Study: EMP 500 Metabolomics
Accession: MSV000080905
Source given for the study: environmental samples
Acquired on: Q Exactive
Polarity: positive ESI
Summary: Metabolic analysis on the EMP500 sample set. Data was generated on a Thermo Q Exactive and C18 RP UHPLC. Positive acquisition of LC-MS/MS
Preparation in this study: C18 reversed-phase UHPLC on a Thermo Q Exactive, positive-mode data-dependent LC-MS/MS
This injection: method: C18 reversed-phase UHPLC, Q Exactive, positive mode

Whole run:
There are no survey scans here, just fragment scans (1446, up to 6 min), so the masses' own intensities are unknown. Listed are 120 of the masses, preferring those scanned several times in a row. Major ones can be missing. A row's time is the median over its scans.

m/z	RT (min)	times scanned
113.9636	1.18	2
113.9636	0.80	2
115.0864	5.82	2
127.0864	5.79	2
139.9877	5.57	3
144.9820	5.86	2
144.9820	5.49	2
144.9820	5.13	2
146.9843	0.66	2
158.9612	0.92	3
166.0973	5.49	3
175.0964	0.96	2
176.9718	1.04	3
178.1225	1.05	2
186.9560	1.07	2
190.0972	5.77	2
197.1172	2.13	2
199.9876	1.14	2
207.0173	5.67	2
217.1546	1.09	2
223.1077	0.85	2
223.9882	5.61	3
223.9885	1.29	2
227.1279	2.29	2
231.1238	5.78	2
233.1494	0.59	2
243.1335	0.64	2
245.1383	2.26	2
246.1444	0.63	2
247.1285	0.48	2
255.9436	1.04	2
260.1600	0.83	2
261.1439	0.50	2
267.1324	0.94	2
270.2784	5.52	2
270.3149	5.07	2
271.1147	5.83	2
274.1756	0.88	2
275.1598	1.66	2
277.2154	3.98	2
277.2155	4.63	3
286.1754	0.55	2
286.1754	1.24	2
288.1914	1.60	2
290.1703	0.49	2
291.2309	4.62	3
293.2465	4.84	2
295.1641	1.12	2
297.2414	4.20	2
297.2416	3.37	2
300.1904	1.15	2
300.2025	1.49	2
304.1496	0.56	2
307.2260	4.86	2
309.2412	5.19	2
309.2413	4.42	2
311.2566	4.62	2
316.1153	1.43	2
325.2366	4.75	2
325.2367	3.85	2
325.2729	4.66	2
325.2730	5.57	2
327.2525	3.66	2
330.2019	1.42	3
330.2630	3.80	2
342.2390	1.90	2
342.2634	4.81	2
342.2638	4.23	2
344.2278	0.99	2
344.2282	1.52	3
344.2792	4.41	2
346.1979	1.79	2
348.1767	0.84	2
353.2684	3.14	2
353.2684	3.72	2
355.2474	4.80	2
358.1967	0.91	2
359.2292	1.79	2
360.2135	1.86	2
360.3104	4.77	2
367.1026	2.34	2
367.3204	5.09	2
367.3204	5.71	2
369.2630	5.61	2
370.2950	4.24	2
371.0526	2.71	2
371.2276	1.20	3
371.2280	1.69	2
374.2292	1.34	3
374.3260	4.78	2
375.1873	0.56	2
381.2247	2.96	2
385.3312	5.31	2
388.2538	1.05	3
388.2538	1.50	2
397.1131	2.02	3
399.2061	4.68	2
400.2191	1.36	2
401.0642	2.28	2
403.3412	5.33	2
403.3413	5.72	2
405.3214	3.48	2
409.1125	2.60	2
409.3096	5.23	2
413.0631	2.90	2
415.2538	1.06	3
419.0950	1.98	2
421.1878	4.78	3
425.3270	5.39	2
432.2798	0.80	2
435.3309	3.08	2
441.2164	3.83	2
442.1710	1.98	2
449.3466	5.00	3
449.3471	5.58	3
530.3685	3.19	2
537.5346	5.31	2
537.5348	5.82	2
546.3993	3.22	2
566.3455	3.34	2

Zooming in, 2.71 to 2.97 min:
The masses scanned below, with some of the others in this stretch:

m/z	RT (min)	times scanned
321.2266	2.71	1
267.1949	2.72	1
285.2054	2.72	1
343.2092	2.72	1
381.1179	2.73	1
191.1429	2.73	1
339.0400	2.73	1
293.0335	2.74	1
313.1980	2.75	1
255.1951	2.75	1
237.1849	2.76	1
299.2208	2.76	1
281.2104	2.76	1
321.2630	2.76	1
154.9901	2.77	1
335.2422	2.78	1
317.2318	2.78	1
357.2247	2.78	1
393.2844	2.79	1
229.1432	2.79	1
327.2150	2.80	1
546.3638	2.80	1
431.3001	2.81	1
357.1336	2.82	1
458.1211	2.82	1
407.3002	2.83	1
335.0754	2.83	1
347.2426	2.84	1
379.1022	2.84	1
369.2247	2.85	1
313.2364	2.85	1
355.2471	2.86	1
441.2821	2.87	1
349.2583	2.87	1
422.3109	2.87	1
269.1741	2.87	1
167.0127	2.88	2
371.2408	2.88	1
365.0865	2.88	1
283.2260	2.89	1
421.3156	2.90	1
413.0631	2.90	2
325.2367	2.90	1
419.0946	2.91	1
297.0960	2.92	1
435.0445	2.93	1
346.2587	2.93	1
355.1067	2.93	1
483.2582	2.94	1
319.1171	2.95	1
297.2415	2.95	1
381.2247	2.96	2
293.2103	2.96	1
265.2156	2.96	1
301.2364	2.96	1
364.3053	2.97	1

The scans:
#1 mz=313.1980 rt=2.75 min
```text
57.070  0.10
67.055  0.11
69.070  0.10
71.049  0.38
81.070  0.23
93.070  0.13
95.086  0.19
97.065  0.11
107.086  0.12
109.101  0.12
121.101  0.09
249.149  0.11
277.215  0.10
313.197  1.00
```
Small ions: 121.101 C9H13+, 109.101 C8H13+, 107.086 C8H11+, 97.065 C6H9O+, 95.086 C7H11+, 93.070 C7H9+, 81.070 C6H9+, 71.049 C4H7O+, 69.070 C5H9+, 67.055 C5H7+, 57.070 C4H9+. Formula: undetermined. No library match.

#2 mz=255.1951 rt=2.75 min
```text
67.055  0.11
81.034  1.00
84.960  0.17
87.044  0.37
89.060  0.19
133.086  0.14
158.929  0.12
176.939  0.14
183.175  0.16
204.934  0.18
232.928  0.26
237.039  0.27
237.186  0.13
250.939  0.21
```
Ion formula C15H27O3+; adduct and structure open.
Chance of each structure for C15H26O3 [M+H]+: 2-[(1S)-1-(methoxymethoxy)nonyl]furan, CCCCCCCCC(OCOC)c1ccco1, p=4%; CC(C)=CCCC(=CCCC1(C)OCCO1)CO, p=3%; 3,4-Dihydroxydihydroagarofuran, CC1(C)OC23CC1CCC2(C)CCC(O)C3(C)O, p=3%; something else, p=90%
Peaks: 67.055 = C5H7+ (loss of C10H20O3); 81.034 = C5H5O+ (loss of C10H22O2); 87.044 = C4H7O2+ (loss of C11H20O); 183.175 = C12H23O+ (loss of C3H4O2); 237.186 = C15H25O2+ (loss of H2O)

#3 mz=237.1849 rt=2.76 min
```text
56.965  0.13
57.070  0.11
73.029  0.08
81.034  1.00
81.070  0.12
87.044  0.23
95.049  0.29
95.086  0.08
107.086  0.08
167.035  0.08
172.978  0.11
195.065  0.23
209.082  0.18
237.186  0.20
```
Ion formula C15H25O2+; adduct and structure open.
Peaks: 57.070 = C4H9+ (loss of C11H16O2); 73.029 = C3H5O2+ (loss of C12H20); 81.034 = C5H5O+ (loss of C10H20O); 81.070 = C6H9+ (loss of C9H16O2); 87.044 = C4H7O2+ (loss of C11H18); 95.049 = C6H7O+ (loss of C9H18O); 95.086 = C7H11+ (loss of C8H14O2); 107.086 = C8H11+ (loss of C7H14O2); 237.186 = C15H25O2+ (precursor)

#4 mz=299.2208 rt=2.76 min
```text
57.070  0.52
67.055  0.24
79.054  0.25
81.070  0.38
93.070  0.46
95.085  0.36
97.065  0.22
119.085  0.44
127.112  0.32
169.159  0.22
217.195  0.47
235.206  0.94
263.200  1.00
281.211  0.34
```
Ion formula C17H31O4+; adduct and structure open.
Peaks: 57.070 = C4H9+; 67.055 = C5H7+; 79.054 = C6H7+; 81.070 = C6H9+; 93.070 = C7H9+; 95.085 = C7H11+; 97.065 = C6H9O+; 119.085 = C9H11+; 127.112 = C8H15O+ (loss of C9H16O3); 169.159 = C11H21O+ (loss of C6H10O3); 217.195 = C16H25+; 235.206 = C16H27O+ (loss of CH2O2 + H2O); 263.200 = C17H27O2+ (loss of 2 H2O); 281.211 = C17H29O3+ (loss of H2O)

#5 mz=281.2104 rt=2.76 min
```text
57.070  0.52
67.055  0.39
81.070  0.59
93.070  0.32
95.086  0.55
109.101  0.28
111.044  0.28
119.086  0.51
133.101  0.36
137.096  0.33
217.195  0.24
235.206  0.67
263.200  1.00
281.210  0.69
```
Level 3: related to the [M+H-2H2O]+ ion of 8-hydroxy-8-(3-octyloxiran-2-yl)octanoic acid, CCCCCCCCC1OC1C(O)CCCCCCC(=O)O, with +O -CH2 (+1.9793 Da). That gives C17H29O3+. Treat the relationship as a lead only.
Peaks: 57.070 = C4H9+; 67.055 = C5H7+; 81.070 = C6H9+; 93.070 = C7H9+ (loss of C10H20O3); 95.086 = C7H11+ (loss of C10H18O3); 109.101 = C8H13+ (loss of C9H16O3); 111.044 = C6H7O2+ (loss of C11H22O); 119.086 = C9H11+ (loss of C8H18O3); 133.101 = C10H13+ (loss of C7H16O3); 137.096 = C9H13O+ (loss of C8H16O2); 235.206 = C16H27O+ (loss of CH2O2); 263.200 = C17H27O2+ (loss of H2O); 281.210 = C17H29O3+ (precursor)

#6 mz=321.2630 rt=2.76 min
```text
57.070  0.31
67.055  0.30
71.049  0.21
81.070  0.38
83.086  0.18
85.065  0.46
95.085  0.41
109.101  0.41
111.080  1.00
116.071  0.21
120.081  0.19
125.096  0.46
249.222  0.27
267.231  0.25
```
Losses from the precursor: 3 H2O to 267.231. Small ions: 120.081 C8H10N+, 116.071 C5H10NO2+, 109.101 C8H13+, 95.085 C7H11+, 83.086 C6H11+, 81.070 C6H9+, 71.049 C4H7O+, 67.055 C5H7+, 57.070 C4H9+. Often a marker: 120.081 (phenylalanine immonium); isomers are possible. Formula: undetermined. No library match.

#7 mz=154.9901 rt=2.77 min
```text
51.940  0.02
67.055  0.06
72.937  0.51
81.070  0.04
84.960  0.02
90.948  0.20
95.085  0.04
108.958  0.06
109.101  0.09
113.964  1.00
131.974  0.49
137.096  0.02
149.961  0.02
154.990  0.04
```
Likely inorganic or metal-containing ion.

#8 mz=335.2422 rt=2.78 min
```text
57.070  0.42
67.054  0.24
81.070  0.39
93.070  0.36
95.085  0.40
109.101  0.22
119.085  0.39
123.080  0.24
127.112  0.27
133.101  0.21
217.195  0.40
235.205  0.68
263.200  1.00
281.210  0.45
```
Ion C17H35O6+, likely [M+H]+ of C17H34O6; structure open.
Peaks: 57.070 = C4H9+; 67.054 = C5H7+; 81.070 = C6H9+; 93.070 = C7H9+; 95.085 = C7H11+; 109.101 = C8H13+; 119.085 = C9H11+; 123.080 = C8H11O+; 127.112 = C8H15O+; 133.101 = C10H13+; 217.195 = C16H25+; 235.205 = C16H27O+; 263.200 = C17H27O2+; 281.210 = C17H29O3+ (loss of 3 H2O)

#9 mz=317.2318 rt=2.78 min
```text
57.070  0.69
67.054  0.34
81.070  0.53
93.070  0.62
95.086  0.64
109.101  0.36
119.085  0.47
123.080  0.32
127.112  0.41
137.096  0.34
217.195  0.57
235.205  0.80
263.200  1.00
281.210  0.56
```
Elutes with scan 8, and together they fit one molecule, C17H34O6, as [M+H]+ there and [M+H-H2O]+ here. So this ion is probably C17H33O5+.
Peaks: 57.070 = C4H9+; 67.054 = C5H7+; 81.070 = C6H9+; 93.070 = C7H9+; 95.086 = C7H11+; 109.101 = C8H13+; 119.085 = C9H11+; 123.080 = C8H11O+; 127.112 = C8H15O+ (loss of C9H18O4); 137.096 = C9H13O+; 217.195 = C16H25+; 235.205 = C16H27O+; 263.200 = C17H27O2+ (loss of 3 H2O); 281.210 = C17H29O3+ (loss of 2 H2O)

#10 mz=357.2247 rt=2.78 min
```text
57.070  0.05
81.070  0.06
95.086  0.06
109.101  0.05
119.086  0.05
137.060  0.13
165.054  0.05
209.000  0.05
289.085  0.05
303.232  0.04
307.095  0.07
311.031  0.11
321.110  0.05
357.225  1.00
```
Appears at about the same time as scan 8, and the two masses fit one molecule, C17H34O6, as [M+H]+ there and [M+Na]+ here. That would make the ion C17H34NaO6+.
Peaks: 57.070 = C4H9+; 81.070 = C6H9+; 95.086 = C7H11+; 109.101 = C8H13+; 119.086 = C9H11+; 137.060 = C8H9O2+; 357.225 = C17H34NaO6+ (precursor)

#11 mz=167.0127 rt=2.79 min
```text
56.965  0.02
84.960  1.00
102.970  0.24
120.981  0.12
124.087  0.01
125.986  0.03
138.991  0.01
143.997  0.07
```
Likely inorganic or metal-containing ion.

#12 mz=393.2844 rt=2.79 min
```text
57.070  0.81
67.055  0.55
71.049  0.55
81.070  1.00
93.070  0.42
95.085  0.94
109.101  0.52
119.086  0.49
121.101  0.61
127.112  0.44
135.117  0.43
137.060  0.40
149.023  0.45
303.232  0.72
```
Candidate ion formulas, none certain: C20H41O7+ 0.61; C21H37N4O3+ 0.38. Top candidate: [M+H]+ of C20H40O7. If C20H41O7+: fragments: 303.232 C20H31O2+, 137.060 C8H9O2+, 135.117 C10H15+, 127.112 C8H15O+, 121.101 C9H13+, 119.086 C9H11+, 109.101 C8H13+, 95.085 C7H11+, 93.070 C7H9+, 81.070 C6H9+, 71.049 C4H7O+, 67.055 C5H7+, 57.070 C4H9+. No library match.

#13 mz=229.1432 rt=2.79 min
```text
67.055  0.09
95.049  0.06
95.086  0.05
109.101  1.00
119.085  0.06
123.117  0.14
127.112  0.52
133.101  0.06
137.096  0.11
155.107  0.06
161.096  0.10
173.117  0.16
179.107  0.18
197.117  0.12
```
Ion C12H21O4+, likely [M+H]+ of C12H20O4; structure open. Class: Keto acids and derivatives.
Peaks: 67.055 = C5H7+ (loss of C7H14O4); 95.049 = C6H7O+ (loss of C6H14O3); 95.086 = C7H11+ (loss of C5H10O4); 109.101 = C8H13+ (loss of C4H8O4); 119.085 = C9H11+; 123.117 = C9H15+ (loss of C3H6O4); 127.112 = C8H15O+ (loss of C4H6O3); 133.101 = C10H13+; 137.096 = C9H13O+ (loss of C3H8O3); 155.107 = C9H15O2+ (loss of C3H6O2); 161.096 = C11H13O+; 173.117 = C9H17O3+ (loss of C3H4O); 179.107 = C11H15O2+; 197.117 = C11H17O3+ (loss of CH4O)

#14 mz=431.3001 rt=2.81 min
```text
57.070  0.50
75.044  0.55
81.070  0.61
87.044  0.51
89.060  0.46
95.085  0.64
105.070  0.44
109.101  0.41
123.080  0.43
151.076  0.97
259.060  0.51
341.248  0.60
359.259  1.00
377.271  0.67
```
Losses from the precursor: 3 H2O to 377.271. Small ions: 109.101 C8H13+, 105.070 C8H9+, 95.085 C7H11+, 89.060 C4H9O2+, 87.044 C4H7O2+, 81.070 C6H9+, 75.044 C3H7O2+, 57.070 C4H9+. Often a marker: 89.060 (polyethylene glycol unit); isomers are possible. Formula: undetermined. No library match.

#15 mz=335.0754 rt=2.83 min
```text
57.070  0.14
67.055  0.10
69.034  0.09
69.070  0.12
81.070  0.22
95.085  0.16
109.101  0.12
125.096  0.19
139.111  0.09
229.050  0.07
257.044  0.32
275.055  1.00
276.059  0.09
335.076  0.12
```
Ion C16H15O8+, likely [M+H]+ of C16H14O8; structure open.
Peaks: 57.070 = C4H9+; 67.055 = C5H7+; 69.034 = C4H5O+; 69.070 = C5H9+; 81.070 = C6H9+; 229.050 = C13H9O4+ (loss of C3H6O4); 257.044 = C14H9O5+ (loss of C2H6O3); 275.055 = C14H11O6+ (loss of C2H4O2); 335.076 = C16H15O8+ (precursor)

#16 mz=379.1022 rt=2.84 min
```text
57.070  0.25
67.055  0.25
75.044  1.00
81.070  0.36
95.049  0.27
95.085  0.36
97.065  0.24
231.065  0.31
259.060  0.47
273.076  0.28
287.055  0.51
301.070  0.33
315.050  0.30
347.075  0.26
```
Ion C18H19O9+, likely [M+H]+ of C18H18O9; structure open.
Peaks: 57.070 = C4H9+; 67.055 = C5H7+; 75.044 = C3H7O2+; 81.070 = C6H9+; 95.049 = C6H7O+; 95.085 = C7H11+; 97.065 = C6H9O+; 231.065 = C13H11O4+ (loss of C5H8O5); 259.060 = C14H11O5+ (loss of C4H8O4); 273.076 = C15H13O5+ (loss of C3H6O4); 287.055 = C15H11O6+ (loss of C3H8O3); 301.070 = C16H13O6+ (loss of C2H6O3); 315.050 = C16H11O7+; 347.075 = C17H15O8+ (loss of CH4O)

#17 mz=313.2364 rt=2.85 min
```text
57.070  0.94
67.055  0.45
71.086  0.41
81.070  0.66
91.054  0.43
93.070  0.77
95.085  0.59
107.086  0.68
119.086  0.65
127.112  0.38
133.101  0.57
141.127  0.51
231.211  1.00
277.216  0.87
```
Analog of Nephromopsic acid (CCCCCCCCCCCCCC1OC(=O)C(C)C1C(=O)O); mass difference -14.0157, -CH2. That gives C18H32O4 ([M+H]+). The formula is firmer than the structure.
Peaks: 57.070 = C4H9+; 67.055 = C5H7+; 71.086 = C5H11+; 81.070 = C6H9+; 91.054 = C7H7+; 93.070 = C7H9+; 95.085 = C7H11+; 107.086 = C8H11+; 119.086 = C9H11+; 133.101 = C10H13+; 231.211 = C17H27+; 277.216 = C18H29O2+ (loss of 2 H2O)

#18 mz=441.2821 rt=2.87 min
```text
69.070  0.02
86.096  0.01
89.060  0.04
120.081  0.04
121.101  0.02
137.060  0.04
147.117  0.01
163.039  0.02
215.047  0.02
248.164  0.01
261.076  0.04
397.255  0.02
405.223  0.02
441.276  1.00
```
Small ions: 147.117 C11H15+, 121.101 C9H13+, 120.081 C8H10N+, 89.060 C4H9O2+, 86.096 C5H12N+, 69.070 C5H9+. Often a marker: 120.081 (phenylalanine immonium), 89.060 (polyethylene glycol unit), 86.096 (leucine or isoleucine immonium); isomers are possible. Formula: undetermined. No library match.

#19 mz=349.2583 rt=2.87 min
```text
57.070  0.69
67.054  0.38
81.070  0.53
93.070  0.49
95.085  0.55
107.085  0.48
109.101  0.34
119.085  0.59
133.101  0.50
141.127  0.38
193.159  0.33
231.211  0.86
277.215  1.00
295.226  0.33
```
Ion C18H37O6+, likely [M+H]+ of C18H36O6; structure open.
Chance of each structure for C18H36O6 [M+H]+: CCCCCCCCC(O)C(O)CC(O)C(O)CCCCC(=O)O (in silico), p=8%; 9,10,12,13-Tetrahydroxyoctadecanoic acid, CCCCCC(O)C(O)CC(O)C(O)CCCCCCCC(=O)O, p=7%; something else, p=85%
Peaks: 57.070 = C4H9+; 67.054 = C5H7+; 81.070 = C6H9+; 93.070 = C7H9+; 95.085 = C7H11+; 107.085 = C8H11+; 109.101 = C8H13+; 119.085 = C9H11+; 133.101 = C10H13+; 141.127 = C9H17O+; 231.211 = C17H27+; 277.215 = C18H29O2+; 295.226 = C18H31O3+ (loss of 3 H2O)

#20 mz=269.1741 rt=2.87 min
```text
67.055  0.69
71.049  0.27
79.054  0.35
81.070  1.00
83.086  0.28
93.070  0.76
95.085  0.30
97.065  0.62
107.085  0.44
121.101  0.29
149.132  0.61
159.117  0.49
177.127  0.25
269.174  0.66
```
Ion formula C15H25O4+; adduct and structure open.
Peaks: 67.055 = C5H7+; 71.049 = C4H7O+ (loss of C11H18O3); 79.054 = C6H7+ (loss of C9H18O4); 81.070 = C6H9+ (loss of C9H16O4); 83.086 = C6H11+ (loss of C9H14O4); 93.070 = C7H9+ (loss of C8H16O4); 95.085 = C7H11+ (loss of C8H14O4); 97.065 = C6H9O+ (loss of C9H16O3); 107.085 = C8H11+ (loss of C7H14O4); 121.101 = C9H13+ (loss of C6H12O4); 149.132 = C11H17+ (loss of C4H8O4); 159.117 = C12H15+; 177.127 = C12H17O+ (loss of C3H8O3); 269.174 = C15H25O4+ (precursor)

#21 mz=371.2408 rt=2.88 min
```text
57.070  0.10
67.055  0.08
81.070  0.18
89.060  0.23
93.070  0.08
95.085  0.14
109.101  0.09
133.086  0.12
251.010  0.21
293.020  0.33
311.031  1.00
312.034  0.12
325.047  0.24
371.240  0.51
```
Comes out with scan 19, and together they fit one molecule, C18H36O6, as [M+H]+ there and [M+Na]+ here. From this scan alone: Small ions: 109.101 C8H13+, 95.085 C7H11+, 93.070 C7H9+, 89.060 C4H9O2+, 81.070 C6H9+, 67.055 C5H7+, 57.070 C4H9+. Often a marker: 89.060 (polyethylene glycol unit); isomers are possible. Formula: undetermined. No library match.

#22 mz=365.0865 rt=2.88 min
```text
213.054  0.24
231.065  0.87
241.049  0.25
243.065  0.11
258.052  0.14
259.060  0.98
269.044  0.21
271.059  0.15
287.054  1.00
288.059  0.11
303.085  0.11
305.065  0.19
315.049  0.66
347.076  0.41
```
Ion formula C17H17O9+; adduct and structure open.
Peaks: 213.054 = C13H9O3+ (loss of C4H8O6); 231.065 = C13H11O4+ (loss of C4H6O5); 241.049 = C14H9O4+ (loss of C3H8O5); 243.065 = C14H11O4+ (loss of C3H6O5); 258.052 = C14H10O5+•; 259.060 = C14H11O5+ (loss of C3H6O4); 269.044 = C15H9O5+; 271.059 = C15H11O5+ (loss of C2H6O4); 287.054 = C15H11O6+ (loss of C2H6O3); 303.085 = C16H15O6+ (loss of CH2O3); 305.065 = C15H13O7+ (loss of C2H4O2); 315.049 = C16H11O7+; 347.076 = C17H15O8+ (loss of H2O)

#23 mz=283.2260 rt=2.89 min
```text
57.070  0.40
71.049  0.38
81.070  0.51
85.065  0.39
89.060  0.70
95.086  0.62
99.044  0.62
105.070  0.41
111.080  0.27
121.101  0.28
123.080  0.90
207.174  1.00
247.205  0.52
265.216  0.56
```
Ion C17H31O3+, likely [M+H]+ of C17H30O3; structure open.
Chance of each structure for C17H30O3 [M+H]+: heptadecane-2,6,10-trione, CCCCCCCC(=O)CCCC(=O)CCCC(C)=O, p=8%; heptadecane-2,5,8-trione, CCCCCCCCCC(=O)CCC(=O)CCC(C)=O, p=7%; something else, p=85%
Peaks: 57.070 = C4H9+; 71.049 = C4H7O+; 81.070 = C6H9+; 85.065 = C5H9O+ (loss of C12H22O2); 95.086 = C7H11+ (loss of C10H20O3); 99.044 = C5H7O2+ (loss of C12H24O); 105.070 = C8H9+; 111.080 = C7H11O+ (loss of C10H20O2); 121.101 = C9H13+ (loss of C8H18O3); 123.080 = C8H11O+ (loss of C9H20O2); 207.174 = C14H23O+ (loss of C3H8O2); 247.205 = C17H27O+ (loss of 2 H2O); 265.216 = C17H29O2+ (loss of H2O)

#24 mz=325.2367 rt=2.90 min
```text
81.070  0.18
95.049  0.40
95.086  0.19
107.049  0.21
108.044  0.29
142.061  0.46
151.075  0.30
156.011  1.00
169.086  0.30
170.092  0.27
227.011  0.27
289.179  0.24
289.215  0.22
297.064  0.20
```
Best ion formula, uncertain: C19H33O4+.
Peaks: 81.070 = C6H9+; 95.049 = C6H7O+; 95.086 = C7H11+; 107.049 = C7H7O+; 151.075 = C9H11O2+ (loss of C10H22O2); 169.086 = C9H13O3+ (loss of C10H20O); 289.215 = C19H29O2+ (loss of 2 H2O)

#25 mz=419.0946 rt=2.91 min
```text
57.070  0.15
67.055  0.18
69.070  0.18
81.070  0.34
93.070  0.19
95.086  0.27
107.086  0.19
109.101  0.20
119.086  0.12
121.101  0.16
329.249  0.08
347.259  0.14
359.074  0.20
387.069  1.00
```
Losses from the precursor: CH4O to 387.069, C2H4O2 to 359.074. Candidate ion formulas, none certain: C13H24O13P+ 0.53; C15H19N2O12+ 0.10. Top candidate: [M+H]+ of C13H23O13P. If C13H24O13P+: peaks explained: 387.069 C12H20O12P+, 359.074 C11H20O11P+, 121.101 C9H13+, 119.086 C9H11+, 109.101 C8H13+, 107.086 C8H11+, 95.086 C7H11+, 93.070 C7H9+, 81.070 C6H9+, 69.070 C5H9+, 67.055 C5H7+, 57.070 C4H9+. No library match. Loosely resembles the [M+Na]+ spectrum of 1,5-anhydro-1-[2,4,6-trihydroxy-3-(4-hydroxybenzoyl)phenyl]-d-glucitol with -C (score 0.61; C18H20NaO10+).

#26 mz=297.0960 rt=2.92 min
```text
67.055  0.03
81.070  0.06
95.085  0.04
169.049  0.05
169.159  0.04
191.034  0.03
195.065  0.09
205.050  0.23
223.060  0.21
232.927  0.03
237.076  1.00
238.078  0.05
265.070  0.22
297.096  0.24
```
Best ion formula, uncertain: C14H17O7+.
Peaks: 81.070 = C6H9+; 169.049 = C8H9O4+ (loss of C6H8O3); 195.065 = C10H11O4+ (loss of C4H6O3); 205.050 = C11H9O4+ (loss of C3H8O3); 223.060 = C11H11O5+ (loss of C3H6O2); 237.076 = C12H13O5+ (loss of C2H4O2); 265.070 = C13H13O6+ (loss of CH4O); 297.096 = C14H17O7+ (precursor)

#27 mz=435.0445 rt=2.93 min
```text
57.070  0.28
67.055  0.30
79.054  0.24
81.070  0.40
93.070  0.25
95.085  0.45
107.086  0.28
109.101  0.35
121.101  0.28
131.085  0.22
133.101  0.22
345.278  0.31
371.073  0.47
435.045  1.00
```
Best ion formula, uncertain: C18H17ClNaO9+. Another ion of the same compound would help confirm this.
Peaks: 57.070 = C4H9+; 67.055 = C5H7+; 79.054 = C6H7+; 81.070 = C6H9+; 93.070 = C7H9+; 95.085 = C7H11+; 107.086 = C8H11+; 109.101 = C8H13+; 121.101 = C9H13+; 131.085 = C10H11+; 133.101 = C10H13+; 371.073 = C17H16NaO8+ (loss of CHClO); 435.045 = C18H17ClNaO9+ (precursor)

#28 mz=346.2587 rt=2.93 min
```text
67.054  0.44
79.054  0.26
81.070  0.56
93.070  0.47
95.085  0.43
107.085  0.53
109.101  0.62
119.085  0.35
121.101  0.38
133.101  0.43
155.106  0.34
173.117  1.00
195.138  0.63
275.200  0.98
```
Ion C18H36NO5+, likely [M+NH4]+ of C18H32O5; structure open. Class: Fatty Acyls.
Peaks: 67.054 = C5H7+; 79.054 = C6H7+; 81.070 = C6H9+; 93.070 = C7H9+; 95.085 = C7H11+; 107.085 = C8H11+; 109.101 = C8H13+; 119.085 = C9H11+; 121.101 = C9H13+; 133.101 = C10H13+; 155.106 = C9H15O2+ (loss of C9H21NO3); 173.117 = C9H17O3+ (loss of C9H19NO2); 275.200 = C18H27O2+

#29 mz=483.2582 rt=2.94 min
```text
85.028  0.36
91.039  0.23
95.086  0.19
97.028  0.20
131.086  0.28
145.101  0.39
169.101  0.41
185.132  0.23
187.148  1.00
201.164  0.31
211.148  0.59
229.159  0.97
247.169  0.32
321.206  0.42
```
Ion formula C25H39O9+; adduct and structure open.
Peaks: 85.028 = C4H5O2+; 91.039 = C3H7O3+; 95.086 = C7H11+; 97.028 = C5H5O2+; 131.086 = C10H11+; 145.101 = C11H13+; 169.101 = C13H13+; 185.132 = C14H17+; 187.148 = C14H19+; 201.164 = C15H21+; 211.148 = C16H19+; 229.159 = C16H21O+; 247.169 = C16H23O2+; 321.206 = C19H29O4+ (loss of C6H10O5)

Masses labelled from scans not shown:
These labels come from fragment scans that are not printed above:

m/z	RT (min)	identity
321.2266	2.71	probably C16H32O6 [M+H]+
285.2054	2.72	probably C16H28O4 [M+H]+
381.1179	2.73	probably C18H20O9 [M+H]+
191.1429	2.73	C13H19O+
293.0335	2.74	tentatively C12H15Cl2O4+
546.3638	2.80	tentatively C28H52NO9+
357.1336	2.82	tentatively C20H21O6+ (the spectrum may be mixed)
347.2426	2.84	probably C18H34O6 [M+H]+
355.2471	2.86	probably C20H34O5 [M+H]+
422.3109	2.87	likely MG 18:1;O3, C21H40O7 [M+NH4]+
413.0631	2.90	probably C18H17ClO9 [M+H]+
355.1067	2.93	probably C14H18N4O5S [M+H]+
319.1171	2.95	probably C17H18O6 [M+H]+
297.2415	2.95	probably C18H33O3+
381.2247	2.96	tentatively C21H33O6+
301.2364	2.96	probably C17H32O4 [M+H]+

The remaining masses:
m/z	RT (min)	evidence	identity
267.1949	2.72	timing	probably [M+H-H2O]+ of the molecule that gives 285.2054 (C16H28O4)
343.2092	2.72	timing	probably [M+Na]+ of the molecule that gives 321.2266 (C16H32O6)
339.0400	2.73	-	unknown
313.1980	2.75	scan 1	unknown
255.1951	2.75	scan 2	C15H27O3+
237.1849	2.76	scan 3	C15H25O2+
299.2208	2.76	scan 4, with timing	probably [M+H-2H2O]+ of the molecule that gives 335.2422 (C17H34O6)
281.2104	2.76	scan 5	C17H29O3+
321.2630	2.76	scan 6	unknown
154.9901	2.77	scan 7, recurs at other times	probably an inorganic or metal-containing ion (perhaps background, or a peak's tail)
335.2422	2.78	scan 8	probably C17H34O6 [M+H]+
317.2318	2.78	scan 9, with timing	probably [M+H-H2O]+ of the molecule that gives 335.2422 (C17H34O6)
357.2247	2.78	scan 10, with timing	probably [M+Na]+ of the molecule that gives 335.2422 (C17H34O6)
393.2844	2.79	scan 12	unknown
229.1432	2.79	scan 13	probably C12H20O4 [M+H]+
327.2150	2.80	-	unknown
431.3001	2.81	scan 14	unknown
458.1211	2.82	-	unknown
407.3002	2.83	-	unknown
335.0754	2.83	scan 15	probably C16H14O8 [M+H]+
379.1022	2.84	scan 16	probably C18H18O9 [M+H]+
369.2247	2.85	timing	probably [M+Na]+ of the molecule that gives 347.2426 (C18H34O6)
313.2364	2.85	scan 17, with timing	probably [M+H-2H2O]+ of the molecule that gives 349.2583 (C18H36O6)
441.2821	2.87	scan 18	unknown
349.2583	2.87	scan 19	probably C18H36O6 [M+H]+
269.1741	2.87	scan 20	C15H25O4+
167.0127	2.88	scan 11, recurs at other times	probably an inorganic or metal-containing ion (perhaps background, or a peak's tail)
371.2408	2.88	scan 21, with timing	probably [M+Na]+ of the molecule that gives 349.2583 (C18H36O6)
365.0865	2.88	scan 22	C17H17O9+
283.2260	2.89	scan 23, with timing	probably [M+H-H2O]+ of the molecule that gives 301.2364 (C17H32O4)
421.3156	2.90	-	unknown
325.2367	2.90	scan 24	tentatively C19H33O4+
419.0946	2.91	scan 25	unknown
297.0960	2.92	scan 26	tentatively C14H17O7+
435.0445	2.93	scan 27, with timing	probably [M+Na]+ of the molecule that gives 413.0631 (C18H17ClO9)
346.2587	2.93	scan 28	probably C18H32O5 [M+NH4]+
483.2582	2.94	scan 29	C25H39O9+
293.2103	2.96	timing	probably [M+H-2H2O]+ of the molecule that gives 346.2587 (C18H32O5)
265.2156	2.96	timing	probably [M+H-2H2O]+ of the molecule that gives 301.2364 (C17H32O4)
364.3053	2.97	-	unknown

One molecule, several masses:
- At 2.71 min, 2 masses probably come from one molecule, C16H32O6: 321.2266 [M+H]+ and 343.2092 [M+Na]+.
- At 2.72 min, 2 masses probably come from one molecule, C16H28O4: 285.2054 [M+H]+ and 267.1949 [M+H-H2O]+.
- At 2.78 min, 4 masses probably come from one molecule, C17H34O6: 335.2422 [M+H]+, 357.2247 [M+Na]+, 317.2318 [M+H-H2O]+ and 299.2208 [M+H-2H2O]+.
- At 2.84 min, 2 masses probably come from one molecule, C18H34O6: 347.2426 [M+H]+ and 369.2247 [M+Na]+.
- At 2.87 min, 3 masses probably come from one molecule, C18H36O6: 349.2583 [M+H]+, 371.2408 [M+Na]+ and 313.2364 [M+H-2H2O]+.
- At 2.90 min, 2 masses probably come from one molecule, C18H17ClO9: 413.0631 [M+H]+ and 435.0445 [M+Na]+.
- At 2.93 min, 2 masses probably come from one molecule, C18H32O5: 346.2587 [M+NH4]+ and 293.2103 [M+H-2H2O]+.
- At 2.96 min, 3 masses probably come from one molecule, C17H32O4: 301.2364 [M+H]+, 283.2260 [M+H-H2O]+ and 265.2156 [M+H-2H2O]+.